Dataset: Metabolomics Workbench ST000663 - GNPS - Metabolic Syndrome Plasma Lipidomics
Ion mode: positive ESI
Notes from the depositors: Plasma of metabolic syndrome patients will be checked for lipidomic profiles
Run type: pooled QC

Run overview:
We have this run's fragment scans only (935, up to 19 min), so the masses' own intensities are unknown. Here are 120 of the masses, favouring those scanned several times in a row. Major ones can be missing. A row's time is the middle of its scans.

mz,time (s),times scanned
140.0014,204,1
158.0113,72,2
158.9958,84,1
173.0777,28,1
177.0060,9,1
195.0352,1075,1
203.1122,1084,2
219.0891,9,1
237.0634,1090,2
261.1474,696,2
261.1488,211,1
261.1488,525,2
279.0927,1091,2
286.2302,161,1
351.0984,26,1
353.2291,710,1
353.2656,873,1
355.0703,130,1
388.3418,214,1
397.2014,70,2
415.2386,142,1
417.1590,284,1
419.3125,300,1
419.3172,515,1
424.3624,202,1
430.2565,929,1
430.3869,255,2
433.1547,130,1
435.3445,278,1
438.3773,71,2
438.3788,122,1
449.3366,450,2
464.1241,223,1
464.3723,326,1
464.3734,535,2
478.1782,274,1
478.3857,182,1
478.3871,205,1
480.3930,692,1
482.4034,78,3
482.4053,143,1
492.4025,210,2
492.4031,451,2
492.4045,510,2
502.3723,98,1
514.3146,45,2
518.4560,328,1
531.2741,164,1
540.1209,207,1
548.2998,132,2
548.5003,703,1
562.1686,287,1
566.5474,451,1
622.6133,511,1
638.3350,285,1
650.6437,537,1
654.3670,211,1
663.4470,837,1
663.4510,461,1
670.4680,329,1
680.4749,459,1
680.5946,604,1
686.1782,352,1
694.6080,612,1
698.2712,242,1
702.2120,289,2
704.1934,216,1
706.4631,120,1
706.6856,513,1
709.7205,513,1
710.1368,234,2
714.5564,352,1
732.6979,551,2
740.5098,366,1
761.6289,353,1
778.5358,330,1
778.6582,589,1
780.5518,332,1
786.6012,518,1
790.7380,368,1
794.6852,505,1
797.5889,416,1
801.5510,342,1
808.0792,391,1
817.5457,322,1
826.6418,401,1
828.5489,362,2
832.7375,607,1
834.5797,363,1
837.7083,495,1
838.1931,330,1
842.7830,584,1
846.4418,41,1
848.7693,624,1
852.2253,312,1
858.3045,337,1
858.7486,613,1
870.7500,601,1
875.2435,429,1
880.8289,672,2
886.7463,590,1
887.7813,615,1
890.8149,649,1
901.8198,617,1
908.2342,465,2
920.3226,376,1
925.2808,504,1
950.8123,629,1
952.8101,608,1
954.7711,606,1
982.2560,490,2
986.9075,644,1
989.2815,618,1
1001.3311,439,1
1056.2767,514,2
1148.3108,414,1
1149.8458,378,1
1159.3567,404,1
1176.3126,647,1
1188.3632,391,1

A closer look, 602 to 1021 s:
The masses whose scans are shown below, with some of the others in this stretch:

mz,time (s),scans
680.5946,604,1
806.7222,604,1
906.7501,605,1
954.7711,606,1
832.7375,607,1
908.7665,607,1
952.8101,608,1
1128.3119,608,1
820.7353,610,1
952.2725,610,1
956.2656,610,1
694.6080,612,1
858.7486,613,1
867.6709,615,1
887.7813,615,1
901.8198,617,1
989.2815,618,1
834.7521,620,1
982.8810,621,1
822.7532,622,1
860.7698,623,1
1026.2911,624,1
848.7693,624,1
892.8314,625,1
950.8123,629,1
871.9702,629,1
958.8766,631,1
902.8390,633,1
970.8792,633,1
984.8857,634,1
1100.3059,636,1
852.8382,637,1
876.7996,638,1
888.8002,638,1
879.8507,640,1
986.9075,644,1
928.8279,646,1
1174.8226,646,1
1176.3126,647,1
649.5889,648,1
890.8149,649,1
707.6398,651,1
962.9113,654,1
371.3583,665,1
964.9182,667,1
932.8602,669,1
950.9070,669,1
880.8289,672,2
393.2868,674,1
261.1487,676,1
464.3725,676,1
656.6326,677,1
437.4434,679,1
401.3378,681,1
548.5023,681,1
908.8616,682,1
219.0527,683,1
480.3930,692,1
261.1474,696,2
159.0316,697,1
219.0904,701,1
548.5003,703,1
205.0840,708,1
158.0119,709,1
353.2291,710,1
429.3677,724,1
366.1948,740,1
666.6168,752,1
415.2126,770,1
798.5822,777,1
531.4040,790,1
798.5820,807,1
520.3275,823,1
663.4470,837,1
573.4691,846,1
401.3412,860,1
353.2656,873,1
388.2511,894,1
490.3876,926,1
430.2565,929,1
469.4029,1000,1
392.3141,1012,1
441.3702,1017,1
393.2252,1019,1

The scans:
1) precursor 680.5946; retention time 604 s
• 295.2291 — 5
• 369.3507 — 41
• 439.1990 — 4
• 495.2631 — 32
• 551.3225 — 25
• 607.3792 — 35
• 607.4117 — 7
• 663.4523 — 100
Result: The ion is C45H78NO3+. A better scan would help confirm this. Some main peaks are unassigned, so the spectrum may be mixed.

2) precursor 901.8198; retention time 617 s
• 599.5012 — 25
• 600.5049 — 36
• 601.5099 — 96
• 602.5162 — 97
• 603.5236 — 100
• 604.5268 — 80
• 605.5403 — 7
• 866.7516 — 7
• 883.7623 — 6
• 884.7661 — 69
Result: Ion formula probably C58H109O6+. Another ion of the same compound would help confirm this.

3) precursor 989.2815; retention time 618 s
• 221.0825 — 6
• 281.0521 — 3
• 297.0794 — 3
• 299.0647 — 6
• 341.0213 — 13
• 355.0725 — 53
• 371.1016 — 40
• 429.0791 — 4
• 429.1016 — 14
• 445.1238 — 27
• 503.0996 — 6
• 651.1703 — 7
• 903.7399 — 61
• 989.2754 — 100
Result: Likely siloxane background ion. A better scan would help confirm this. (p = 0.93)

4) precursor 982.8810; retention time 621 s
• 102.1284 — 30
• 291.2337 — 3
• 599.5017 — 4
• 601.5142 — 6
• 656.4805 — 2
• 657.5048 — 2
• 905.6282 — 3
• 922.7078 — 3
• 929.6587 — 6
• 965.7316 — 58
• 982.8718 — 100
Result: Ion formula probably C63H116NO6+.

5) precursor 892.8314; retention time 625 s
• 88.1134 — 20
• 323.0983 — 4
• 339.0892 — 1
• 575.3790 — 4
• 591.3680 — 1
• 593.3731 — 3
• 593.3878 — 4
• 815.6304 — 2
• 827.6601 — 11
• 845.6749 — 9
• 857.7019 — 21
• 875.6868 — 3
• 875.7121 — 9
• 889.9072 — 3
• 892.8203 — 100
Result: The ion is C56H110NO6+. A better scan would help confirm this.

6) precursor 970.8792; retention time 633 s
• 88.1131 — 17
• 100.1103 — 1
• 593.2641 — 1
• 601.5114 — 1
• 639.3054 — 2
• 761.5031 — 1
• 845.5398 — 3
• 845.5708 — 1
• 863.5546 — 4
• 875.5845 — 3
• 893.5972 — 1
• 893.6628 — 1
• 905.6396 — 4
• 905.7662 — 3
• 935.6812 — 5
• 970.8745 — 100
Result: Ion formula probably C62H116NO6+.

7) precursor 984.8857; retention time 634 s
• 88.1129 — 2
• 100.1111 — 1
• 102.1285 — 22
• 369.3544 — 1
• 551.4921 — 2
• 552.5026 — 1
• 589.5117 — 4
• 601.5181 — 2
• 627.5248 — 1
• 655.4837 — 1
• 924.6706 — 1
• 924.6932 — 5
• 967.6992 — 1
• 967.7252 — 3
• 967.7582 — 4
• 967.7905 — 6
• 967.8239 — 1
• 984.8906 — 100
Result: Ion formula probably C63H118NO6+. A better scan would help confirm this.

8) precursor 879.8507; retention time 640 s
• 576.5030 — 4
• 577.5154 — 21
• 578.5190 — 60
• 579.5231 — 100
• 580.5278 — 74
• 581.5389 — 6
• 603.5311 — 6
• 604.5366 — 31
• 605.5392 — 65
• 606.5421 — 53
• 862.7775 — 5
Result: Ion formula probably C56H112NO5+. The selected precursor is its M+1 isotope peak.

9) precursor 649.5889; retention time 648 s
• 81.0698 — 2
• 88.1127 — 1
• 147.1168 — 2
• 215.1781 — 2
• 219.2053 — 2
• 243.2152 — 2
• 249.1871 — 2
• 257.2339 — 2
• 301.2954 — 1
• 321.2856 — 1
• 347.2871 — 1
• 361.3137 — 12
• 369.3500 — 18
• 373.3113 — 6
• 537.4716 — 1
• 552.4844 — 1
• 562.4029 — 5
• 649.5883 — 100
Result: A weak lead: CE 18:2, C45H76O2, [M+H]+. A better scan would help confirm this. (p = 0.64).
Peak assignments: 81.0698 C6H9+; 147.1168 C11H15+; 215.1781 C16H23+; 369.3500 C27H45+; 373.3113 C25H41O2+; 649.5883 C45H77O2+ precursor

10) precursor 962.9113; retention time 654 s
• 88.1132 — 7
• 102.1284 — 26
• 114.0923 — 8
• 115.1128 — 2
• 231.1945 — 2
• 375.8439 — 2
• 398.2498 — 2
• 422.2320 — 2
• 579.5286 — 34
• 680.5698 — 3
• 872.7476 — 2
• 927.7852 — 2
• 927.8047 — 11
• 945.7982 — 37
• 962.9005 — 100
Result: Ion formula probably C61H120NO6+. A better scan would help confirm this.

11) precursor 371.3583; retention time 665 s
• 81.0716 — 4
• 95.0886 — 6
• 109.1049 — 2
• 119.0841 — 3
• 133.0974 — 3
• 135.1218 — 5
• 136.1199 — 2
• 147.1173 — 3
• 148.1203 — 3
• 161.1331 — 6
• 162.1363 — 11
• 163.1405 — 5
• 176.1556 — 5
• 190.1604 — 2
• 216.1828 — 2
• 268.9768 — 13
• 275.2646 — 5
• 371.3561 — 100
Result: Fragments with one fitting formula: 161.1331 C12H17+, 147.1173 C11H15+. Formula: undetermined. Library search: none.

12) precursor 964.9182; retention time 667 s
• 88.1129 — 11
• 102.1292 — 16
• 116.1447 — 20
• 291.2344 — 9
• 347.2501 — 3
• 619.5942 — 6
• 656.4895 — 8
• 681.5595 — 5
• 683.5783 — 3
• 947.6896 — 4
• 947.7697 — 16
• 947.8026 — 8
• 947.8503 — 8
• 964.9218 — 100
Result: Ion formula probably C61H120NO6+. The selected precursor is its M+2 isotope peak.

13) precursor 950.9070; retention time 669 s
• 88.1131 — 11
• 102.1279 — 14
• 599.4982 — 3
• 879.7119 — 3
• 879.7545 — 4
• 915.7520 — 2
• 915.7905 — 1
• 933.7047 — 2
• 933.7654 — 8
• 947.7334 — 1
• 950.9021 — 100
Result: Fragments with one fitting formula: 102.1279 C6H16N+, 88.1131 C5H14N+. Formula: undetermined. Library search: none.

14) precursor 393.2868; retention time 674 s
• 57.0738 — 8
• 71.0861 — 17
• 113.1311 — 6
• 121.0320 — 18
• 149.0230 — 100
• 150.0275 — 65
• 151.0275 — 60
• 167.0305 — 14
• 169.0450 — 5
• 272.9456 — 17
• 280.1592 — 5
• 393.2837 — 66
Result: Fragments with one fitting formula: 113.1311 C8H17+, 71.0861 C5H11+. Formula: undetermined. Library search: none.

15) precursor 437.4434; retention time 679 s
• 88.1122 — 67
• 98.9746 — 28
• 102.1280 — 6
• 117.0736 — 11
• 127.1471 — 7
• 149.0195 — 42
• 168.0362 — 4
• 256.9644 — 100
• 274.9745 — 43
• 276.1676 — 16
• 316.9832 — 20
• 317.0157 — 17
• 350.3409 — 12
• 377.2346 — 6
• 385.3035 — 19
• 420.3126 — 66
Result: Fragments with one fitting formula: 127.1471 C9H19+, 102.1280 C6H16N+, 88.1122 C5H14N+. Formula: undetermined. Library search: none.

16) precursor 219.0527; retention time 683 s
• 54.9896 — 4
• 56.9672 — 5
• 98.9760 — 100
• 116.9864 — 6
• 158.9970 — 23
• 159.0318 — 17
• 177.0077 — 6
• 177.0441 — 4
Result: Likely metal adduct ion. (p = 0.60)

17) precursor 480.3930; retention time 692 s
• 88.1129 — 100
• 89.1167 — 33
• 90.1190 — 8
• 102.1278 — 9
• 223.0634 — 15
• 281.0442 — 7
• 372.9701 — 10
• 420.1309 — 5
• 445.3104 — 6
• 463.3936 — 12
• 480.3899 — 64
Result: Fragments with one fitting formula: 102.1278 C6H16N+, 88.1129 C5H14N+. Formula: undetermined. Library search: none.

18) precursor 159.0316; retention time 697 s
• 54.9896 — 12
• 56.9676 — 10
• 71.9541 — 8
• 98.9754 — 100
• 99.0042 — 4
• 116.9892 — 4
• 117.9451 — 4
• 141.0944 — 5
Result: Likely inorganic or metal-containing ion. (p = 0.80)

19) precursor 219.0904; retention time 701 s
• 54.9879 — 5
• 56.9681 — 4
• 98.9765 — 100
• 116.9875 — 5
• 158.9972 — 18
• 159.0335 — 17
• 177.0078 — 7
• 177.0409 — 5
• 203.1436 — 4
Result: Likely metal adduct ion. (p = 0.71)

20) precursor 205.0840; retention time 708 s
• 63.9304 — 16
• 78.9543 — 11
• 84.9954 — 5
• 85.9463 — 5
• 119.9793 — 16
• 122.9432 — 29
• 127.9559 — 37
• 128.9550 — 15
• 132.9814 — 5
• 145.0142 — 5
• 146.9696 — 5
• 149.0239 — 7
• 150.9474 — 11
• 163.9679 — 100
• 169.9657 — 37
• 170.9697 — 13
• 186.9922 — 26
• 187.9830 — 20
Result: Likely inorganic or metal-containing ion. (p = 0.80)

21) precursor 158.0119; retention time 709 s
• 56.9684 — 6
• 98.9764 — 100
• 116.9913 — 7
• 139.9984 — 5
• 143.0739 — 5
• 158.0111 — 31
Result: Likely inorganic or metal-containing ion. (p = 0.80)

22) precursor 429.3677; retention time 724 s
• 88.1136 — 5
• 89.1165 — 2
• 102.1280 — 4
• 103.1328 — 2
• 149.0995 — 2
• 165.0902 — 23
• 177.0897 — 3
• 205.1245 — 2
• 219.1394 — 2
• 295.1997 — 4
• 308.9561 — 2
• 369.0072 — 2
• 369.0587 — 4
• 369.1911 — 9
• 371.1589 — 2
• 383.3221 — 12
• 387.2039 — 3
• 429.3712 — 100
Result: Ion formula probably C29H49O2+. A better scan would help confirm this.

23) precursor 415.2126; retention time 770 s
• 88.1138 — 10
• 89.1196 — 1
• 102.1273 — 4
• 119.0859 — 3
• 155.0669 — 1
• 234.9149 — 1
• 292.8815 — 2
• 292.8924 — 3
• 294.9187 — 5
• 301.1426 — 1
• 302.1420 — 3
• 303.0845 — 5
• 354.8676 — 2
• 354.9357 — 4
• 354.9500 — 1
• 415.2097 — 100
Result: Fragments with one fitting formula: 119.0859 C9H11+, 102.1273 C6H16N+. Formula: undetermined. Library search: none.

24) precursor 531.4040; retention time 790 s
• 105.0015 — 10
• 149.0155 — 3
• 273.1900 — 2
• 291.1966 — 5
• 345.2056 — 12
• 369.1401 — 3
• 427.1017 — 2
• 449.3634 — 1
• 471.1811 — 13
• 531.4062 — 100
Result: Ion formula probably C33H55O5+. This spectrum alone may not be enough to confirm it.

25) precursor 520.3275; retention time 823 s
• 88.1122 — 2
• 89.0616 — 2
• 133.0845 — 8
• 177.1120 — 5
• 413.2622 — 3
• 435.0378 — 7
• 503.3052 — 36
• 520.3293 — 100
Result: Fragments with one fitting formula: 88.1122 C5H14N+. Ranked ion formulas (unconfirmed): C26H50NO7S+, score 0.09. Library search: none.

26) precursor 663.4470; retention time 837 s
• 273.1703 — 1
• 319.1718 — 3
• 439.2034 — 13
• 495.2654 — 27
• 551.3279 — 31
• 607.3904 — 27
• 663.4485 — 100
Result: Ion formula probably C42H64O4P+. A better scan would help confirm this. (p = 0.55).
Peak assignments: 439.2034 C26H32O4P+; 495.2654 C30H40O4P+ (loss of C12H24); 551.3279 C34H48O4P+ (loss of C8H16); 607.3904 C38H56O4P+ (loss of C4H8); 663.4485 C42H64O4P+ precursor
Candidates for C42H63O4P [M+H]+, with the chance of each: Tris(2,4-di-tert-butylphenyl)phosphate, CC(C)(C)c1ccc(OP(=O)(Oc2ccc(C(C)(C)C)cc2C(C)(C)C)Oc2ccc(C(C)(C)C)cc2C(C)(C)C)c(C(C)(C)C)c1 0.18; tris(3,5-ditert-butylphenyl) phosphate, CC(C)(C)c1cc(OP(=O)(Oc2cc(C(C)(C)C)cc(C(C)(C)C)c2)Oc2cc(C(C)(C)C)cc(C(C)(C)C)c2)cc(C(C)(C)C)c1 0.03; something else 0.79

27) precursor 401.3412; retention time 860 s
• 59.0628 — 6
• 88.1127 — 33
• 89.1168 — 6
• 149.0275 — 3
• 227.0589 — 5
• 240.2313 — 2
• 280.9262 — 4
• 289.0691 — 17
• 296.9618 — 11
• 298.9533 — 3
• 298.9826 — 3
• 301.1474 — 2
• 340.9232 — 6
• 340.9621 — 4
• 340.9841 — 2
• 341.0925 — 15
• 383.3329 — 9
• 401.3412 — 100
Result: Mass differences fit H2O to 383.3329. Fragments with one fitting formula: 88.1127 C5H14N+. Formula: undetermined. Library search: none.

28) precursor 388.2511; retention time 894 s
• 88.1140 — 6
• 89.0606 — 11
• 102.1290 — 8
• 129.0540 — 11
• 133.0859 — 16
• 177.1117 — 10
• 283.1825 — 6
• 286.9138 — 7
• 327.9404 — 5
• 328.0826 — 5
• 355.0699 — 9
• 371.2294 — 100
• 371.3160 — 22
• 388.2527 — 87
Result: [M+NH4]+ of C16H34O9; a weak lead is Octaethylene glycol, OCCOCCOCCOCCOCCOCCOCCOCCO or something close to it. A better scan would help confirm this. (p = 0.55).
Peak assignments: 89.0606 C4H9O2+; 129.0540 C6H9O3+; 133.0859 C6H13O3+; 177.1117 C8H17O4+; 371.2294 C16H35O9+ (loss of NH3); 388.2527 C16H38NO9+ precursor
Candidates for C16H34O9 [M+NH4]+, with the chance of each: Octaethylene glycol, OCCOCCOCCOCCOCCOCCOCCOCCO 0.42; something else 0.58

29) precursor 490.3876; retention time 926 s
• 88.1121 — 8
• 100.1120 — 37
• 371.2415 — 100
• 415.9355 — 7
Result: Fragments with one fitting formula: 100.1120 C6H14N+, 88.1121 C5H14N+. Formula: undetermined. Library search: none.

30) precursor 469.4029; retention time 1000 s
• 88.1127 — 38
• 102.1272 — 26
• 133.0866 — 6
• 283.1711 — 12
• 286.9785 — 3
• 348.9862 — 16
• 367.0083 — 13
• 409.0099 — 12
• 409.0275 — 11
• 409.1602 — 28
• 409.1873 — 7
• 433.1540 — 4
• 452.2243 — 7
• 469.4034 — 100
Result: Fragments with one fitting formula: 102.1272 C6H16N+, 88.1127 C5H14N+. Formula: undetermined. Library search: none.

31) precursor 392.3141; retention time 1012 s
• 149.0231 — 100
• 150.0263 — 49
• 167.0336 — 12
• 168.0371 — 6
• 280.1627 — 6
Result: Ion formula probably C24H42NO3+. This spectrum alone may not be enough to confirm it. (p = 0.55).
Peak assignments: 149.0231 C8H5O3+

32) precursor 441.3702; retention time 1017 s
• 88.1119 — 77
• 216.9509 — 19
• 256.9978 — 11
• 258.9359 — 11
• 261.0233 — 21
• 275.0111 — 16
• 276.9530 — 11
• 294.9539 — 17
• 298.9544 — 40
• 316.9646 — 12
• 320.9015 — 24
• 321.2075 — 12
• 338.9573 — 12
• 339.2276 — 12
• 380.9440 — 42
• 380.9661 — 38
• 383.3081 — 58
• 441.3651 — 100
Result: Fragments with one fitting formula: 88.1119 C5H14N+. Formula: undetermined. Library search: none.

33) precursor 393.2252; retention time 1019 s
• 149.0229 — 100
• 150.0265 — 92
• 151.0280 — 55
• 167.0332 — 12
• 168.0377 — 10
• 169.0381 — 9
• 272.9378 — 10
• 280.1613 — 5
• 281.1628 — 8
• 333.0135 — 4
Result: Ion formula probably C22H33O6+. A better scan would help confirm this.

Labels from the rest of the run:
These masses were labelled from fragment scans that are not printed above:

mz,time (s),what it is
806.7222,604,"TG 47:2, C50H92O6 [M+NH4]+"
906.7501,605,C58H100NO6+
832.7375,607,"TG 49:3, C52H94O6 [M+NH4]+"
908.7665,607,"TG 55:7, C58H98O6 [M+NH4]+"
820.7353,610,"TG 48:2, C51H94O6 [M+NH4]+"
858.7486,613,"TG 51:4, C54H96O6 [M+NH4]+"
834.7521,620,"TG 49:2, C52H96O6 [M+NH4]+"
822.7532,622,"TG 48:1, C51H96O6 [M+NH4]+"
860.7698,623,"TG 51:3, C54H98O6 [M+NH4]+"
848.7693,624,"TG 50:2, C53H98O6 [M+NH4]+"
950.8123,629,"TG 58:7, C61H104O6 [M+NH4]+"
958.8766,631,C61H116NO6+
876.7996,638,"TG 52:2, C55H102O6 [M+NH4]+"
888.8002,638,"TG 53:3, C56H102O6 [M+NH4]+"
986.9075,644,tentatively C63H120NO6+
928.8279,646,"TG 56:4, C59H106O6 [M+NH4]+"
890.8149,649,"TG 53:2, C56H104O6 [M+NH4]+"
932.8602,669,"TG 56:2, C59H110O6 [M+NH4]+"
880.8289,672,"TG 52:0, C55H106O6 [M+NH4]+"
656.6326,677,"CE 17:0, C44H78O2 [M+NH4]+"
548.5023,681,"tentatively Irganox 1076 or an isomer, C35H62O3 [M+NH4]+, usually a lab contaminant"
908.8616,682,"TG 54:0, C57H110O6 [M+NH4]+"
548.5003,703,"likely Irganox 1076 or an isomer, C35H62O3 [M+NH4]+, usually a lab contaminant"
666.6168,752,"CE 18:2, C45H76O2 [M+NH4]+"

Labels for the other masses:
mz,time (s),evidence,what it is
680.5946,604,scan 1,probably C45H78NO3+ (the spectrum may be mixed)
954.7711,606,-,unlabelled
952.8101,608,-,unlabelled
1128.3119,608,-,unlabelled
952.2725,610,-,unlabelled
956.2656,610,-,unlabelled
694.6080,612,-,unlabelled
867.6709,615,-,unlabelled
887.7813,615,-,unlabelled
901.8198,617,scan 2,tentatively C58H109O6+
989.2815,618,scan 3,probably a siloxane background ion
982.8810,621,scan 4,tentatively C63H116NO6+
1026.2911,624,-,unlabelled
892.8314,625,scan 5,probably C56H110NO6+
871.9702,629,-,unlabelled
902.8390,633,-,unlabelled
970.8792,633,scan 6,tentatively C62H116NO6+
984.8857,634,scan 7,tentatively C63H118NO6+
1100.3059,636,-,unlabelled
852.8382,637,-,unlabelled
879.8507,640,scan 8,perhaps an isotope peak of C56H112NO5+
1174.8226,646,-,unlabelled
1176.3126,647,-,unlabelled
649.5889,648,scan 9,"tentatively CE 18:2, C45H76O2 [M+H]+"
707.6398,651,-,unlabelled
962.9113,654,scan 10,tentatively C61H120NO6+
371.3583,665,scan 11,unlabelled
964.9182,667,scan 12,perhaps an isotope peak of C61H120NO6+
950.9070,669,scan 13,unlabelled
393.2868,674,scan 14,unlabelled
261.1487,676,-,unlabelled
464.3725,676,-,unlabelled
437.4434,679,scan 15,unlabelled
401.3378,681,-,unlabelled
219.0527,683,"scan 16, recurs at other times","probably a metal adduct ion (perhaps background, or a peak's tail)"
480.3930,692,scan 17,unlabelled
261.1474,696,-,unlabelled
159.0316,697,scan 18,probably an inorganic or metal-containing ion
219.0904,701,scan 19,probably a metal adduct ion
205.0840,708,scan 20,probably an inorganic or metal-containing ion
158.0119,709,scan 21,probably an inorganic or metal-containing ion
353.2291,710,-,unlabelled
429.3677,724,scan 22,tentatively C29H49O2+
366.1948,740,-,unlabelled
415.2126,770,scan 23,unlabelled
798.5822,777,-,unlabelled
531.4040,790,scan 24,tentatively C33H55O5+
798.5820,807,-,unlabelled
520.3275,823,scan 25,unlabelled
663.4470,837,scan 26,tentatively C42H64O4P+
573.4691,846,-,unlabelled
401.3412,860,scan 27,unlabelled
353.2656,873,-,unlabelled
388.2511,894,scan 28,"tentatively Octaethylene glycol or an isomer, C16H34O9 [M+NH4]+, usually a lab contaminant"
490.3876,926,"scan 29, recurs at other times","unlabelled (perhaps background, or a peak's tail)"
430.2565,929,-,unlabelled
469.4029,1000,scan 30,unlabelled
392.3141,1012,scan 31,tentatively C24H42NO3+
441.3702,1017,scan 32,unlabelled
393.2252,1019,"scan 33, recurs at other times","tentatively C22H33O6+ (perhaps background, or a peak's tail)"